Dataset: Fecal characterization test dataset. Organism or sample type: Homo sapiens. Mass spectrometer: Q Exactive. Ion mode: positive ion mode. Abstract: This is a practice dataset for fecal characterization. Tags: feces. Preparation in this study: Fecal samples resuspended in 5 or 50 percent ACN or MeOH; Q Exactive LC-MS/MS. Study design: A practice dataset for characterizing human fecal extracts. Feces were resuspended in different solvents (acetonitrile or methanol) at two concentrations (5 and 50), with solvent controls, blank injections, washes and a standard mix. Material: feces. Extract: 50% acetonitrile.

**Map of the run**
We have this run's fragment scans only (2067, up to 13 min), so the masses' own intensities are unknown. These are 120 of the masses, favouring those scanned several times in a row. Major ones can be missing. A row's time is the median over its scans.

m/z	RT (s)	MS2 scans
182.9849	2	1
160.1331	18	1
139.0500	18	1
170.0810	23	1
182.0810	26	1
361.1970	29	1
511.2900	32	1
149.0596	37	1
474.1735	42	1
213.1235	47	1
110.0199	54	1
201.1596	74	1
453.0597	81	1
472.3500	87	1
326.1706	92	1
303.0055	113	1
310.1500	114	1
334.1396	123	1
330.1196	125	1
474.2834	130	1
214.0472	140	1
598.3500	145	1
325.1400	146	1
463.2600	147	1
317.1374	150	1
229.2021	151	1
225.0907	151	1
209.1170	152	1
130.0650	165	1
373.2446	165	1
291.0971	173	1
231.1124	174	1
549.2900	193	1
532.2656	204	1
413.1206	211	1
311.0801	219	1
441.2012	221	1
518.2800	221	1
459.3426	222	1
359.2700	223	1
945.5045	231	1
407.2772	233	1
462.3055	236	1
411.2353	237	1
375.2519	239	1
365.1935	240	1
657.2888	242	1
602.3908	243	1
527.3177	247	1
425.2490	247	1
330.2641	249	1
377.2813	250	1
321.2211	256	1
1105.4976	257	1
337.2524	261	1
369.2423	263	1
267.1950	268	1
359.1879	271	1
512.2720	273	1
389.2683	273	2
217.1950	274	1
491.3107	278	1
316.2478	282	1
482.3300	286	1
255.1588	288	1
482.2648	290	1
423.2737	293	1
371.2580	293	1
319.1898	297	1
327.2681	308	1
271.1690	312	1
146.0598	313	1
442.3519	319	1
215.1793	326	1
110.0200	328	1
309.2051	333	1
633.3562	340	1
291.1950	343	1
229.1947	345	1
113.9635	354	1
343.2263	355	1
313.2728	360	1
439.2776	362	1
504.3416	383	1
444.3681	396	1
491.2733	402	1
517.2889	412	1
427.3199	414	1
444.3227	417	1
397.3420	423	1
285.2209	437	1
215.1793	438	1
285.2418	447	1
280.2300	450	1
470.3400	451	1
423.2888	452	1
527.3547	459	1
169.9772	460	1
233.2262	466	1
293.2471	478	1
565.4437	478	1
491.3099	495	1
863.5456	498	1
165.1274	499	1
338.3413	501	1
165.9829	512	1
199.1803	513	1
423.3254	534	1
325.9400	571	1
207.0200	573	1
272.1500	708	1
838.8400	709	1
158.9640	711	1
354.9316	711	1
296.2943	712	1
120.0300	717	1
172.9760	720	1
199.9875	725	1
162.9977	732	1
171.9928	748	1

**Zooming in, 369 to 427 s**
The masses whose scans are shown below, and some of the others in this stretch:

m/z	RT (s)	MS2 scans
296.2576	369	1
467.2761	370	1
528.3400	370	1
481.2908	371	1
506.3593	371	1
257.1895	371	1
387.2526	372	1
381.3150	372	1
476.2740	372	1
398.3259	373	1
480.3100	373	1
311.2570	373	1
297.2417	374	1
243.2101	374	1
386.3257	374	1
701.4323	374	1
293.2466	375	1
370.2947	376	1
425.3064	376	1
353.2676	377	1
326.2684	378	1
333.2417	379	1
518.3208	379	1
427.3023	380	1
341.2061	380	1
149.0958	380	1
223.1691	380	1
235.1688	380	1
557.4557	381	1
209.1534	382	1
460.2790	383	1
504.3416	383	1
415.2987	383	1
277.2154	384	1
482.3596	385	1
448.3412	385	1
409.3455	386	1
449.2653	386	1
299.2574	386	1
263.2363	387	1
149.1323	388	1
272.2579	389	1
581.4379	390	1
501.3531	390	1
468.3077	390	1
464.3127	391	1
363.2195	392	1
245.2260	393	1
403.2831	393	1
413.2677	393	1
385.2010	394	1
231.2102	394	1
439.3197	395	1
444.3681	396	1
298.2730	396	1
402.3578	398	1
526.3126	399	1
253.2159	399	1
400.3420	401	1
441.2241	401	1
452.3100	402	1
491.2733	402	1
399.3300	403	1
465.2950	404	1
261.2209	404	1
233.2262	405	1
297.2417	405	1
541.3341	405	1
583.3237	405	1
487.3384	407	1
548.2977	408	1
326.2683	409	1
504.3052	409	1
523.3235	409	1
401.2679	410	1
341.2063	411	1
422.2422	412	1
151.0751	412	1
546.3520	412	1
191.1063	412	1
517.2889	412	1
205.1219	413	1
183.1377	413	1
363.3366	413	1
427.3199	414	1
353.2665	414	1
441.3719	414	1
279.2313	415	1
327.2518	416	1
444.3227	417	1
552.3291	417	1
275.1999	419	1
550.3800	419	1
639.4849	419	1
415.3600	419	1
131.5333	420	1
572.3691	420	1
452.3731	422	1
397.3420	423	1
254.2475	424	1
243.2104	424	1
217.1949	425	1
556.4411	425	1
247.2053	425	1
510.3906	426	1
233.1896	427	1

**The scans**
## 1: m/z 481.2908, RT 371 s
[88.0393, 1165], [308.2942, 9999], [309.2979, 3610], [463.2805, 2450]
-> Neutral losses: H2O to 463.2805. Low-mass fragments fit 88.0393 C3H6NO2+. Formula: undetermined. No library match.

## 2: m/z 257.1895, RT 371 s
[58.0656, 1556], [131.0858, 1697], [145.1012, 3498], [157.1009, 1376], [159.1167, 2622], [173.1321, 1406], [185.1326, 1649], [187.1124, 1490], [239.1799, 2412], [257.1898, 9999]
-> The ion is C18H25O+. Estimated probability 1.00.
Peaks: m/z 131.0858 C10H11+ loss of C8H14O; m/z 145.1012 C11H13+ loss of C7H12O; m/z 157.1009 C12H13+ loss of C6H12O; m/z 159.1167 C12H15+ loss of C6H10O; m/z 173.1321 C13H17+ loss of C5H8O; m/z 185.1326 C14H17+ loss of C4H8O; m/z 187.1124 C13H15O+ loss of C5H10; m/z 239.1799 C18H23+ loss of H2O; m/z 257.1898 C18H25O+ precursor

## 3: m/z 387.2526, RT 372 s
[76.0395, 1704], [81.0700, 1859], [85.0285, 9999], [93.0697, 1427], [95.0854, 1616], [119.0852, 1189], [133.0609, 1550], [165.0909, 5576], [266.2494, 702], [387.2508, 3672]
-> Best ion formula, uncertain: C24H35O4+. Estimated probability 0.53.
Peaks: m/z 81.0700 C6H9+; m/z 85.0285 C4H5O2+; m/z 93.0697 C7H9+; m/z 95.0854 C7H11+; m/z 119.0852 C9H11+; m/z 165.0909 C10H13O2+; m/z 387.2508 C24H35O4+ precursor

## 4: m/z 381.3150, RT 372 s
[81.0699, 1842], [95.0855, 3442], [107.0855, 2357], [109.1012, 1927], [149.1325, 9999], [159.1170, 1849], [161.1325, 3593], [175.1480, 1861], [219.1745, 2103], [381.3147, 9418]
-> The ion is C27H41O+. Estimated probability 0.99.
Peaks: m/z 81.0699 C6H9+; m/z 95.0855 C7H11+; m/z 107.0855 C8H11+; m/z 109.1012 C8H13+; m/z 149.1325 C11H17+; m/z 159.1170 C12H15+; m/z 161.1325 C12H17+; m/z 175.1480 C13H19+; m/z 219.1745 C15H23O+ loss of C12H18; m/z 381.3147 C27H41O+ precursor

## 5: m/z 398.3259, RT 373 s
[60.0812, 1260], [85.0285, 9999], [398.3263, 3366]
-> The ion is C23H44NO4+. Estimated probability 1.00. Likely class: Fatty Acyls.
Peaks: m/z 60.0812 C3H10N+; m/z 85.0285 C4H5O2+; m/z 398.3263 C23H44NO4+ precursor

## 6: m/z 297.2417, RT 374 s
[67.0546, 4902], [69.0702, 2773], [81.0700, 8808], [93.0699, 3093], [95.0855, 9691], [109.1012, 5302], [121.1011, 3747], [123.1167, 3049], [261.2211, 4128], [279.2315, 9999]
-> The ion is C18H33O3+. Estimated probability 1.00.
Peaks: m/z 67.0546 C5H7+; m/z 69.0702 C5H9+; m/z 81.0700 C6H9+; m/z 93.0699 C7H9+; m/z 95.0855 C7H11+; m/z 109.1012 C8H13+ loss of C10H20O3; m/z 121.1011 C9H13+ loss of C9H20O3; m/z 123.1167 C9H15+ loss of C9H18O3; m/z 261.2211 C18H29O+ loss of 2 H2O; m/z 279.2315 C18H31O2+ loss of H2O

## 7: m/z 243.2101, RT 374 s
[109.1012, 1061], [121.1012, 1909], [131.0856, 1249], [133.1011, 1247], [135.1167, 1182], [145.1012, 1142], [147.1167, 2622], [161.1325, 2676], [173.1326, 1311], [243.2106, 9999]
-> The ion is C18H27+. Estimated probability 0.98.
Peaks: m/z 109.1012 C8H13+ loss of C10H14; m/z 121.1012 C9H13+ loss of C9H14; m/z 131.0856 C10H11+ loss of C8H16; m/z 133.1011 C10H13+ loss of C8H14; m/z 135.1167 C10H15+ loss of C8H12; m/z 145.1012 C11H13+ loss of C7H14; m/z 147.1167 C11H15+ loss of C7H12; m/z 161.1325 C12H17+ loss of C6H10; m/z 173.1326 C13H17+ loss of C5H10; m/z 243.2106 C18H27+ precursor

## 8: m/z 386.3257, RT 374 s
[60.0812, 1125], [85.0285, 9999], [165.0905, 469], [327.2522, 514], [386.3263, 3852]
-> Lipid: CAR 15:0 (C22H43NO4, [M+H]+).
Peaks: m/z 60.0812 C3H10N+; m/z 85.0285 C4H5O2+; m/z 165.0905 C10H13O2+; m/z 327.2522 C19H35O4+ loss of C3H9N; m/z 386.3263 C22H44NO4+ precursor

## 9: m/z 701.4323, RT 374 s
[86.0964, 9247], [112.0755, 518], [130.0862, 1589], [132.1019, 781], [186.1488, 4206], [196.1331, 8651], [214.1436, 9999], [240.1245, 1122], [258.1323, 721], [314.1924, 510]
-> Ion C34H61N4O11+, likely [M+NH4]+ of C34H57N3O11; structure open. Estimated probability 0.94. Likely class: Peptidomimetics.
Ranked candidates for C34H57N3O11 [M+NH4]+: CCC(C(=O)O)C1C(=O)OC(C(C)C)C(=O)N(C)C(C(C)C)C(=O)OC(C(C)C)C(=O)N(C)C(C(C)C)C(=O)OC(C(C)C)C(=O)N1C (in silico), p=6%; CC(C)C1OC(=O)C(C(C)C)N(C)C(=O)C(C(C)C)OC(=O)C(C(C)CC(=O)O)N(C)C(=O)C(C(C)C)OC(=O)C(C(C)C)N(C)C1=O (in silico), p=4%; CCC(C(=O)O)C1OC(=O)C(C(C)C)N(C)C(=O)C(C(C)C)OC(=O)C(C(C)C)N(C)C(=O)C(C(C)C)OC(=O)C(C(C)C)N(C)C1=O (in silico), p=3%; something else, p=87%
Peaks: m/z 86.0964 C5H12N+; m/z 112.0755 C6H10NO+; m/z 130.0862 C6H12NO2+; m/z 132.1019 C6H14NO2+; m/z 186.1488 C10H20NO2+; m/z 196.1331 C11H18NO2+; m/z 214.1436 C11H20NO3+; m/z 314.1924 C11H28N3O7+

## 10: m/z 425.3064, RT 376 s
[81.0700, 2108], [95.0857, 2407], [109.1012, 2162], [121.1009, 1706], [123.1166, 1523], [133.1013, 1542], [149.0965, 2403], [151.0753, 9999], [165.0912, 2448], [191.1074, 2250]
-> The ion is C28H41O3+. Estimated probability 1.00.
Peaks: m/z 81.0700 C6H9+; m/z 95.0857 C7H11+; m/z 109.1012 C8H13+; m/z 121.1009 C9H13+; m/z 123.1166 C9H15+; m/z 133.1013 C10H13+; m/z 149.0965 C10H13O+; m/z 151.0753 C9H11O2+; m/z 165.0912 C10H13O2+; m/z 191.1074 C12H15O2+

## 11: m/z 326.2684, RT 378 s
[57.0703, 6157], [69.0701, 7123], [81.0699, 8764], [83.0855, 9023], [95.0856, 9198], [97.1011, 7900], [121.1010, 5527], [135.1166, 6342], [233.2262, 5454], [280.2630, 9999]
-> The ion is C19H36NO3+. Estimated probability 1.00. Likely class: Carboxylic acids and derivatives.
Peaks: m/z 57.0703 C4H9+; m/z 69.0701 C5H9+; m/z 81.0699 C6H9+; m/z 83.0855 C6H11+; m/z 95.0856 C7H11+; m/z 97.1011 C7H13+; m/z 121.1010 C9H13+; m/z 135.1166 C10H15+ loss of C9H21NO3; m/z 233.2262 C17H29+ loss of C2H7NO3; m/z 280.2630 C18H34NO+ loss of CH2O2

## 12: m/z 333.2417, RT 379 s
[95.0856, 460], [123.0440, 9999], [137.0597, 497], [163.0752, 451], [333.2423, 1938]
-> The ion is C21H33O3+. Estimated probability 0.99.
Peaks: m/z 95.0856 C7H11+; m/z 123.0440 C7H7O2+; m/z 137.0597 C8H9O2+ loss of C13H24O; m/z 163.0752 C10H11O2+ loss of C11H22O; m/z 333.2423 C21H33O3+ precursor

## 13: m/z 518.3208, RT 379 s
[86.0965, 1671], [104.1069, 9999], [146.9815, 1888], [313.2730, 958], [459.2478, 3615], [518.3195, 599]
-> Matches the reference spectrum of LPC 16:0: C24H50NO7P, ion [M+Na]+.
Peaks: m/z 86.0965 C5H12N+; m/z 104.1069 C5H14NO+; m/z 146.9815 C2H5NaO4P+; m/z 313.2730 C19H37O3+; m/z 459.2478 C21H41NaO7P+ loss of C3H9N; m/z 518.3195 C24H50NNaO7P+ precursor

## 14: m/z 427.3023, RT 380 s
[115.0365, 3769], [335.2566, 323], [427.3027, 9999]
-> Ion C22H44NaO6+, likely [M+Na]+ of C22H44O6; structure open. Estimated probability 0.98.
Peaks: m/z 115.0365 C3H8NaO3+; m/z 335.2566 C19H36NaO3+ loss of C3H8O3; m/z 427.3027 C22H44NaO6+ precursor

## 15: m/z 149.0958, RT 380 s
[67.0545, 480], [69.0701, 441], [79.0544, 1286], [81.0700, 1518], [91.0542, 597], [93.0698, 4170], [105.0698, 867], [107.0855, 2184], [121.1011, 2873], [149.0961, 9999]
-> The ion is C10H13O+. Estimated probability 1.00.
Peaks: m/z 67.0545 C5H7+ loss of C5H6O; m/z 69.0701 C5H9+ loss of C5H4O; m/z 79.0544 C6H7+ loss of C4H6O; m/z 81.0700 C6H9+ loss of C4H4O; m/z 91.0542 C7H7+ loss of C3H6O; m/z 93.0698 C7H9+ loss of C3H4O; m/z 105.0698 C8H9+ loss of C2H4O; m/z 107.0855 C8H11+ loss of C2H2O; m/z 121.1011 C9H13+ loss of CO; m/z 149.0961 C10H13O+ precursor

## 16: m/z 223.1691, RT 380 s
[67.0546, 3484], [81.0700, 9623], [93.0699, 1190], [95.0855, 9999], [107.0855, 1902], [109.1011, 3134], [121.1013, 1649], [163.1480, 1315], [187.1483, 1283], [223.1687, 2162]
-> The ion is C14H23O2+. Estimated probability 1.00.
Peaks: m/z 67.0546 C5H7+ loss of C9H16O2; m/z 81.0700 C6H9+ loss of C8H14O2; m/z 93.0699 C7H9+ loss of C7H14O2; m/z 95.0855 C7H11+ loss of C7H12O2; m/z 107.0855 C8H11+ loss of C6H12O2; m/z 109.1011 C8H13+ loss of C6H10O2; m/z 121.1013 C9H13+ loss of C5H10O2; m/z 163.1480 C12H19+ loss of C2H4O2; m/z 187.1483 C14H19+ loss of 2 H2O; m/z 223.1687 C14H23O2+ precursor

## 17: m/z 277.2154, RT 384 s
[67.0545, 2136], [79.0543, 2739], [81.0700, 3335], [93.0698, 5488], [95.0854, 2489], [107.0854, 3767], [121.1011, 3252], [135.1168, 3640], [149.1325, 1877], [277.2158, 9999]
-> The ion is C18H29O2+. Estimated probability 1.00.
Peaks: m/z 67.0545 C5H7+; m/z 79.0543 C6H7+ loss of C12H22O2; m/z 81.0700 C6H9+ loss of C12H20O2; m/z 93.0698 C7H9+ loss of C11H20O2; m/z 95.0854 C7H11+ loss of C11H18O2; m/z 107.0854 C8H11+ loss of C10H18O2; m/z 121.1011 C9H13+ loss of C9H16O2; m/z 135.1168 C10H15+ loss of C8H14O2; m/z 149.1325 C11H17+ loss of C7H12O2; m/z 277.2158 C18H29O2+ precursor

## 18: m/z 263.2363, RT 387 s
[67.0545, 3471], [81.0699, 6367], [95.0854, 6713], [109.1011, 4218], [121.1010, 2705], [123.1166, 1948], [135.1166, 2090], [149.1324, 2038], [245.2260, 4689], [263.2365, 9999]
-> The ion is C18H31O+. Estimated probability 1.00. Likely class: Fatty Acyls.
Peaks: m/z 67.0545 C5H7+ loss of C13H24O; m/z 81.0699 C6H9+ loss of C12H22O; m/z 95.0854 C7H11+ loss of C11H20O; m/z 109.1011 C8H13+ loss of C10H18O; m/z 121.1010 C9H13+ loss of C9H18O; m/z 123.1166 C9H15+ loss of C9H16O; m/z 135.1166 C10H15+ loss of C8H16O; m/z 149.1324 C11H17+ loss of C7H14O; m/z 245.2260 C18H29+ loss of H2O; m/z 263.2365 C18H31O+ precursor

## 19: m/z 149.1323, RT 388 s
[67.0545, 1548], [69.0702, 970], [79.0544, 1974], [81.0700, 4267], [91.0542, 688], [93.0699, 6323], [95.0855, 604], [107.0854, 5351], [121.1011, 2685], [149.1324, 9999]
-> The ion is C11H17+. Estimated probability 1.00.
Peaks: m/z 67.0545 C5H7+ loss of C6H10; m/z 69.0702 C5H9+ loss of C6H8; m/z 79.0544 C6H7+ loss of C5H10; m/z 81.0700 C6H9+ loss of C5H8; m/z 91.0542 C7H7+ loss of C4H10; m/z 93.0699 C7H9+ loss of C4H8; m/z 95.0855 C7H11+ loss of C4H6; m/z 107.0854 C8H11+ loss of C3H6; m/z 121.1011 C9H13+ loss of C2H4; m/z 149.1324 C11H17+ precursor

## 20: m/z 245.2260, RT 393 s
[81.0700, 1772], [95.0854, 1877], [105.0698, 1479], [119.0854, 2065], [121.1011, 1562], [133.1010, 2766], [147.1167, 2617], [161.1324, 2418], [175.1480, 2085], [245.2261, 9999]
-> The ion is C18H29+. Estimated probability 1.00.
Peaks: m/z 81.0700 C6H9+ loss of C12H20; m/z 95.0854 C7H11+ loss of C11H18; m/z 105.0698 C8H9+ loss of C10H20; m/z 119.0854 C9H11+ loss of C9H18; m/z 121.1011 C9H13+ loss of C9H16; m/z 133.1010 C10H13+ loss of C8H16; m/z 147.1167 C11H15+ loss of C7H14; m/z 161.1324 C12H17+ loss of C6H12; m/z 175.1480 C13H19+ loss of C5H10; m/z 245.2261 C18H29+ precursor

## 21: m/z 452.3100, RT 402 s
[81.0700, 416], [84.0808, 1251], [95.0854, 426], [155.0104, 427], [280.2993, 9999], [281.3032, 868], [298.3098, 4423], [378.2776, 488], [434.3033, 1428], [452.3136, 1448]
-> Low-mass fragments fit 84.0808 C5H10N+. Candidate ion formulas, none certain: C24H42N3O5+, score 0.33. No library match.

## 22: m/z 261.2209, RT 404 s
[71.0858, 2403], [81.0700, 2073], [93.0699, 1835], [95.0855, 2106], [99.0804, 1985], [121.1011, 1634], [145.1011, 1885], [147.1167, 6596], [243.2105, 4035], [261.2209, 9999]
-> The ion is C18H29O+. Estimated probability 1.00. Likely class: Fatty Acyls.
Peaks: m/z 71.0858 C5H11+ loss of C13H18O; m/z 81.0700 C6H9+ loss of C12H20O; m/z 93.0699 C7H9+ loss of C11H20O; m/z 95.0855 C7H11+ loss of C11H18O; m/z 99.0804 C6H11O+ loss of C12H18; m/z 121.1011 C9H13+ loss of C9H16O; m/z 145.1011 C11H13+ loss of C7H16O; m/z 147.1167 C11H15+ loss of C7H14O; m/z 243.2105 C18H27+ loss of H2O; m/z 261.2209 C18H29O+ precursor

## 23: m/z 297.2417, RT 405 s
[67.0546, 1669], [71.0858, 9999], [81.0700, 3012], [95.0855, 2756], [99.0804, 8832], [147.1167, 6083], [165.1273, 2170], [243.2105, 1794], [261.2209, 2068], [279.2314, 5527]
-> The ion is C18H33O3+. Estimated probability 1.00.
Peaks: m/z 67.0546 C5H7+; m/z 71.0858 C5H11+; m/z 81.0700 C6H9+; m/z 95.0855 C7H11+; m/z 99.0804 C6H11O+ loss of C12H22O2; m/z 147.1167 C11H15+; m/z 165.1273 C11H17O+ loss of C7H16O2; m/z 243.2105 C18H27+ loss of 3 H2O; m/z 261.2209 C18H29O+ loss of 2 H2O; m/z 279.2314 C18H31O2+ loss of H2O

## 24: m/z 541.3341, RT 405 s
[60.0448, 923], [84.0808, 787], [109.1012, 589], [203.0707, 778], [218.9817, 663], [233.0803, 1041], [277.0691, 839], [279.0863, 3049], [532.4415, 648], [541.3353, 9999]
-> Low-mass fragments fit 109.1012 C8H13+, 84.0808 C5H10N+, 60.0448 C2H6NO+. Often a marker: 84.0808 (lysine or pipecolate immonium); isomers are possible. Formula: undetermined. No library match.

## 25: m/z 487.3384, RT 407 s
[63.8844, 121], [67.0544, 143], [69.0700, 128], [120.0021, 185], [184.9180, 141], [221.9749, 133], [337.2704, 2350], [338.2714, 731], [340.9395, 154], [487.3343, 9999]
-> Low-mass fragments fit 69.0700 C5H9+, 67.0544 C5H7+. Formula: undetermined. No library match.

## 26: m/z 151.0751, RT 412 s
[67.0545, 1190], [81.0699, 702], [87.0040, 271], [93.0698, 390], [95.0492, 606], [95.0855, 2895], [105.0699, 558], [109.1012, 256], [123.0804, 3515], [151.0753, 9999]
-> The ion is C9H11O2+. Estimated probability 1.00.
Peaks: m/z 67.0545 C5H7+ loss of C4H4O2; m/z 81.0699 C6H9+ loss of C3H2O2; m/z 93.0698 C7H9+ loss of C2H2O2; m/z 95.0492 C6H7O+ loss of C3H4O; m/z 95.0855 C7H11+ loss of C2O2; m/z 105.0699 C8H9+ loss of CH2O2; m/z 123.0804 C8H11O+ loss of CO; m/z 151.0753 C9H11O2+ precursor

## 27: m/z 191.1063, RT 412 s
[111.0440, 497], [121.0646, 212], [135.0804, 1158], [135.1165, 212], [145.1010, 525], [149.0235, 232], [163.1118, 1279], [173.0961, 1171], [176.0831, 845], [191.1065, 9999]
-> The ion is C12H15O2+. Estimated probability 1.00.
Peaks: m/z 111.0440 C6H7O2+ loss of C6H8; m/z 121.0646 C8H9O+ loss of C4H6O; m/z 135.0804 C9H11O+ loss of C3H4O; m/z 135.1165 C10H15+ loss of C2O2; m/z 145.1010 C11H13+ loss of CH2O2; m/z 163.1118 C11H15O+ loss of CO; m/z 173.0961 C12H13O+ loss of H2O; m/z 176.0831 C11H12O2+•; m/z 191.1065 C12H15O2+ precursor

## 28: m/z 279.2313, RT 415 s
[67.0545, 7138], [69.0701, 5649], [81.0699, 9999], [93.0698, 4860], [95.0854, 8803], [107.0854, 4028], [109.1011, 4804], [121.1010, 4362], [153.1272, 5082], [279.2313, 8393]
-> The ion is C18H31O2+. Estimated probability 1.00. Likely class: Fatty Acyls.
Peaks: m/z 67.0545 C5H7+; m/z 69.0701 C5H9+; m/z 81.0699 C6H9+ loss of C12H22O2; m/z 93.0698 C7H9+ loss of C11H22O2; m/z 95.0854 C7H11+ loss of C11H20O2; m/z 107.0854 C8H11+ loss of C10H20O2; m/z 109.1011 C8H13+ loss of C10H18O2; m/z 121.1010 C9H13+ loss of C9H18O2; m/z 153.1272 C10H17O+ loss of C8H14O; m/z 279.2313 C18H31O2+ precursor

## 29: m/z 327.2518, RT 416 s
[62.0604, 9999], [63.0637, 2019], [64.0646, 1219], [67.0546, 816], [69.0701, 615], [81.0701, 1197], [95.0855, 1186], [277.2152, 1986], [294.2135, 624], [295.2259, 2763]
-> Ion C19H35O4+, likely [M+H]+ of C19H34O4; structure open. Much of the strong signal is not assigned to this ion.

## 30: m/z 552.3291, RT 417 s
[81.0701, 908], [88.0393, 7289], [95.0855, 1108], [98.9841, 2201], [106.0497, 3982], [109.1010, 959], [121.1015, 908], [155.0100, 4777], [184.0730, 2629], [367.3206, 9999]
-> Tentatively the lipid LPS 20:1 (C26H50NO9P, [M+H]+). Estimated probability 0.58.
Peaks: m/z 81.0701 C6H9+; m/z 88.0393 C3H6NO2+; m/z 95.0855 C7H11+; m/z 98.9841 H4O4P+; m/z 106.0497 C3H8NO3+; m/z 109.1010 C8H13+; m/z 121.1015 C9H13+; m/z 155.0100 C3H8O5P+; m/z 184.0730 C5H15NO4P+; m/z 367.3206 C23H43O3+ loss of C3H8NO6P

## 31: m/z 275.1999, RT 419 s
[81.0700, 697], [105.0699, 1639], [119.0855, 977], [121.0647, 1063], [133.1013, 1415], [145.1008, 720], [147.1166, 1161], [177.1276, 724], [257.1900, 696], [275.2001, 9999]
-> The ion is C18H27O2+. Estimated probability 1.00. Likely class: Fatty Acyls.
Peaks: m/z 81.0700 C6H9+ loss of C12H18O2; m/z 105.0699 C8H9+ loss of C10H18O2; m/z 119.0855 C9H11+ loss of C9H16O2; m/z 121.0647 C8H9O+ loss of C10H18O; m/z 133.1013 C10H13+ loss of C8H14O2; m/z 145.1008 C11H13+ loss of C7H14O2; m/z 147.1166 C11H15+ loss of C7H12O2; m/z 177.1276 C12H17O+ loss of C6H10O; m/z 257.1900 C18H25O+ loss of H2O; m/z 275.2001 C18H27O2+ precursor

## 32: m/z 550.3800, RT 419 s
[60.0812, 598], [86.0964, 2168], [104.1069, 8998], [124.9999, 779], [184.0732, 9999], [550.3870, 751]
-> Low-mass fragments fit 104.1069 C5H14NO+, 86.0964 C5H12N+, 60.0812 C3H10N+. Often a marker: 104.1069 (choline); isomers are possible. Formula: undetermined. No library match.

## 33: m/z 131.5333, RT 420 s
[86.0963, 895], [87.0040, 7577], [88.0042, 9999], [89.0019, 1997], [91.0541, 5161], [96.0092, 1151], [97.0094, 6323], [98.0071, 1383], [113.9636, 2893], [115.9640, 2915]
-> Formula: undetermined. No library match.

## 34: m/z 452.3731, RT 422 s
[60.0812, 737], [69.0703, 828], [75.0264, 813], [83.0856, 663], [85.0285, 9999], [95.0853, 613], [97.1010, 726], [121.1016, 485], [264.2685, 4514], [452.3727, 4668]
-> The ion is C27H50NO4+. Estimated probability 0.98. Likely class: Fatty Acyls.
Peaks: m/z 60.0812 C3H10N+; m/z 69.0703 C5H9+; m/z 83.0856 C6H11+; m/z 85.0285 C4H5O2+; m/z 95.0853 C7H11+; m/z 97.1010 C7H13+; m/z 121.1016 C9H13+; m/z 264.2685 C18H34N+ loss of C9H16O4; m/z 452.3727 C27H50NO4+ precursor

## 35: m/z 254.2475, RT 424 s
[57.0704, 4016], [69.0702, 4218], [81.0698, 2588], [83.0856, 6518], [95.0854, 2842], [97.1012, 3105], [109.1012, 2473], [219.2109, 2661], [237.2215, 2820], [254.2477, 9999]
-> Ion C16H32NO+, likely [M+H]+ of C16H31NO; structure open. Estimated probability 0.75. Likely class: Fatty Acyls.
Peaks: m/z 57.0704 C4H9+ loss of C12H23NO; m/z 69.0702 C5H9+ loss of C11H23NO; m/z 81.0698 C6H9+ loss of C10H23NO; m/z 83.0856 C6H11+ loss of C10H21NO; m/z 95.0854 C7H11+ loss of C9H21NO; m/z 97.1012 C7H13+ loss of C9H19NO; m/z 109.1012 C8H13+ loss of C8H19NO; m/z 219.2109 C16H27+ loss of H2O + NH3; m/z 237.2215 C16H29O+ loss of NH3; m/z 254.2477 C16H32NO+ precursor

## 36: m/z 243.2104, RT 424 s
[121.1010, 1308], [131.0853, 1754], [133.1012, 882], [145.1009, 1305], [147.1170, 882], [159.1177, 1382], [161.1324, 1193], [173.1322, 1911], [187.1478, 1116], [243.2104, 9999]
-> The ion is C18H27+. Estimated probability 0.97.
Ranked candidates for C18H26 [M+H]+: octadeca-1,3,6,9,12,15-hexaene, C=CC=CCC=CCC=CCC=CCC=CCC, p=29%; something else, p=71%
Peaks: m/z 121.1010 C9H13+ loss of C9H14; m/z 131.0853 C10H11+ loss of C8H16; m/z 133.1012 C10H13+ loss of C8H14; m/z 145.1009 C11H13+ loss of C7H14; m/z 147.1170 C11H15+ loss of C7H12; m/z 159.1177 C12H15+ loss of C6H12; m/z 161.1324 C12H17+ loss of C6H10; m/z 173.1322 C13H17+ loss of C5H10; m/z 187.1478 C14H19+ loss of C4H8; m/z 243.2104 C18H27+ precursor

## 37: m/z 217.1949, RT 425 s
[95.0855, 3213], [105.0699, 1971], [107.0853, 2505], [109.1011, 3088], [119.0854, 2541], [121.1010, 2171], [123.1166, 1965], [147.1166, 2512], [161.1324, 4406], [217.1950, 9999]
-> The ion is C16H25+. Estimated probability 1.00.
Peaks: m/z 95.0855 C7H11+ loss of C9H14; m/z 105.0699 C8H9+ loss of C8H16; m/z 107.0853 C8H11+ loss of C8H14; m/z 109.1011 C8H13+ loss of C8H12; m/z 119.0854 C9H11+ loss of C7H14; m/z 121.1010 C9H13+ loss of C7H12; m/z 123.1166 C9H15+ loss of C7H10; m/z 147.1166 C11H15+ loss of C5H10; m/z 161.1324 C12H17+ loss of C4H8; m/z 217.1950 C16H25+ precursor

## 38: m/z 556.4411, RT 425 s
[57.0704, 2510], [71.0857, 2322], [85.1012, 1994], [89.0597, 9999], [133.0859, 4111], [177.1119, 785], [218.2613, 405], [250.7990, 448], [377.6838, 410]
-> [M+NH4]+ of C28H58O9; probably Octaethylene glycol monododecyl ether, CCCCCCCCCCCCOCCOCCOCCOCCOCCOCCOCCOCCO or a near isomer. Estimated probability 0.73.
Peaks: m/z 57.0704 C4H9+; m/z 71.0857 C5H11+; m/z 85.1012 C6H13+; m/z 89.0597 C4H9O2+; m/z 133.0859 C6H13O3+; m/z 177.1119 C8H17O4+

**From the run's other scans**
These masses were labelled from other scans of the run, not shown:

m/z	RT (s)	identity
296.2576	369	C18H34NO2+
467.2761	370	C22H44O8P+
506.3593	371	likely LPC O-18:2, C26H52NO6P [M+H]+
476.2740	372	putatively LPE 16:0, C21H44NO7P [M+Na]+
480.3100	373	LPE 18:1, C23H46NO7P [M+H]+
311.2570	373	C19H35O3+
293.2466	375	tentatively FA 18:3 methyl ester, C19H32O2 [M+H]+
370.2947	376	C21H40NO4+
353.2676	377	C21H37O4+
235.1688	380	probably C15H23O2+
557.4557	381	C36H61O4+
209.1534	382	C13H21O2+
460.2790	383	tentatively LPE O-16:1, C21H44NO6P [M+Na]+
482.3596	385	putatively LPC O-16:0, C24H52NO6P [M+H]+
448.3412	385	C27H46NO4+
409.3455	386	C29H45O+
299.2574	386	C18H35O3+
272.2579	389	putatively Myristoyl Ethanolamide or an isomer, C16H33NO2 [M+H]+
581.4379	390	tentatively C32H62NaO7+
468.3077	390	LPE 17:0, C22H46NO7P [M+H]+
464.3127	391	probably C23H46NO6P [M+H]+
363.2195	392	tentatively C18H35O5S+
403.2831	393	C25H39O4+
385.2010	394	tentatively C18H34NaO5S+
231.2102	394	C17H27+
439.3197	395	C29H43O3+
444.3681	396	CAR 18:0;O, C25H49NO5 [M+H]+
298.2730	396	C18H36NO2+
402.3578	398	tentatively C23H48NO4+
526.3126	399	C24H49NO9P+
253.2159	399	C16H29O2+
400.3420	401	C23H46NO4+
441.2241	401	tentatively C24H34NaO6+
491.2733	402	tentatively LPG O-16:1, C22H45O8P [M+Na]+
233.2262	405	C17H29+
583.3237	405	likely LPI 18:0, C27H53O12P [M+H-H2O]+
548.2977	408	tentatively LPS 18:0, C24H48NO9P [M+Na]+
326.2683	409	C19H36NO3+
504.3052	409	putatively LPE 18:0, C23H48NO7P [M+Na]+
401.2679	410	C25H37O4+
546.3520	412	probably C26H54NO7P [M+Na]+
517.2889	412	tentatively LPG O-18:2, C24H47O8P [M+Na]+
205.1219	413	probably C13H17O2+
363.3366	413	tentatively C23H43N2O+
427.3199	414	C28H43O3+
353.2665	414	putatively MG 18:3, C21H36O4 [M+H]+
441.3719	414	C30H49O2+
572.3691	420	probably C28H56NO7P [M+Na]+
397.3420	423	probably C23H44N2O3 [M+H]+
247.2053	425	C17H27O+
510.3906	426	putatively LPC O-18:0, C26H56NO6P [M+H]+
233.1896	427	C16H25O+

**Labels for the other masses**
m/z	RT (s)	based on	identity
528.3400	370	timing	probably [M+Na]+ of the molecule that gives 506.3593 (likely LPC O-18:2)
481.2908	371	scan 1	unknown
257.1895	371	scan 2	C18H25O+
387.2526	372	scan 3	tentatively C24H35O4+
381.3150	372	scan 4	C27H41O+
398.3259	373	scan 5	C23H44NO4+
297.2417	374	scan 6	C18H33O3+
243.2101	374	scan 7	C18H27+
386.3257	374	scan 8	CAR 15:0, C22H43NO4 [M+H]+
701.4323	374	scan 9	probably C34H57N3O11 [M+NH4]+
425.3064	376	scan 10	C28H41O3+
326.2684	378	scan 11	C19H36NO3+
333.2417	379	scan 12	C21H33O3+
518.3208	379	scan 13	putatively LPC 16:0, C24H50NO7P [M+Na]+
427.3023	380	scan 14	probably C22H44O6 [M+Na]+
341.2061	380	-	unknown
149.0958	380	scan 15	C10H13O+
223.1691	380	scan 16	C14H23O2+
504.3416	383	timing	probably [M+Na]+ of the molecule that gives 482.3596 (putatively LPC O-16:0)
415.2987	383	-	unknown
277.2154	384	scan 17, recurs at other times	C18H29O2+ (perhaps background, or a peak's tail)
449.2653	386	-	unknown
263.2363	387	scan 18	C18H31O+
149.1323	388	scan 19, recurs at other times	C11H17+ (perhaps background, or a peak's tail)
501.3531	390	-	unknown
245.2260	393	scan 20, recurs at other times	C18H29+ (perhaps background, or a peak's tail)
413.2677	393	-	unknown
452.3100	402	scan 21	unknown
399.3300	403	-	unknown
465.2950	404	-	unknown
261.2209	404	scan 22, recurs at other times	C18H29O+ (perhaps background, or a peak's tail)
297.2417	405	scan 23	C18H33O3+
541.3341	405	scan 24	unknown
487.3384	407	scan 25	unknown
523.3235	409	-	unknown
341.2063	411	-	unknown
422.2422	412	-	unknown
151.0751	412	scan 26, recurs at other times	C9H11O2+ (perhaps background, or a peak's tail)
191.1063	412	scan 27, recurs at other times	C12H15O2+ (perhaps background, or a peak's tail)
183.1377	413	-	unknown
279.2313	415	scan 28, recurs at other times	C18H31O2+ (perhaps background, or a peak's tail)
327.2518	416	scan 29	probably C19H34O4 [M+H]+ (the spectrum may be mixed)
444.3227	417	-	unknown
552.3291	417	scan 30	tentatively LPS 20:1, C26H50NO9P [M+H]+
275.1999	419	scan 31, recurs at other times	C18H27O2+ (perhaps background, or a peak's tail)
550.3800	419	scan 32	unknown
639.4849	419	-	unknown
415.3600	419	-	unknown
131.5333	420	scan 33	unknown
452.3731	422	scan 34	C27H50NO4+
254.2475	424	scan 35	probably C16H31NO [M+H]+
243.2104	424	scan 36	C18H27+
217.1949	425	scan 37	C16H25+
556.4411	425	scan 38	likely Octaethylene glycol monododecyl ether or an isomer, C28H58O9 [M+NH4]+, usually a lab contaminant

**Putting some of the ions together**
- At 371 s, 2 masses probably come from one molecule, likely LPC O-18:2 (C26H52NO6P): 506.3593 [M+H]+ and 528.3400 [M+Na]+.
- At 385 s, 2 masses probably come from one molecule, putatively LPC O-16:0 (C24H52NO6P): 482.3596 [M+H]+ and 504.3416 [M+Na]+.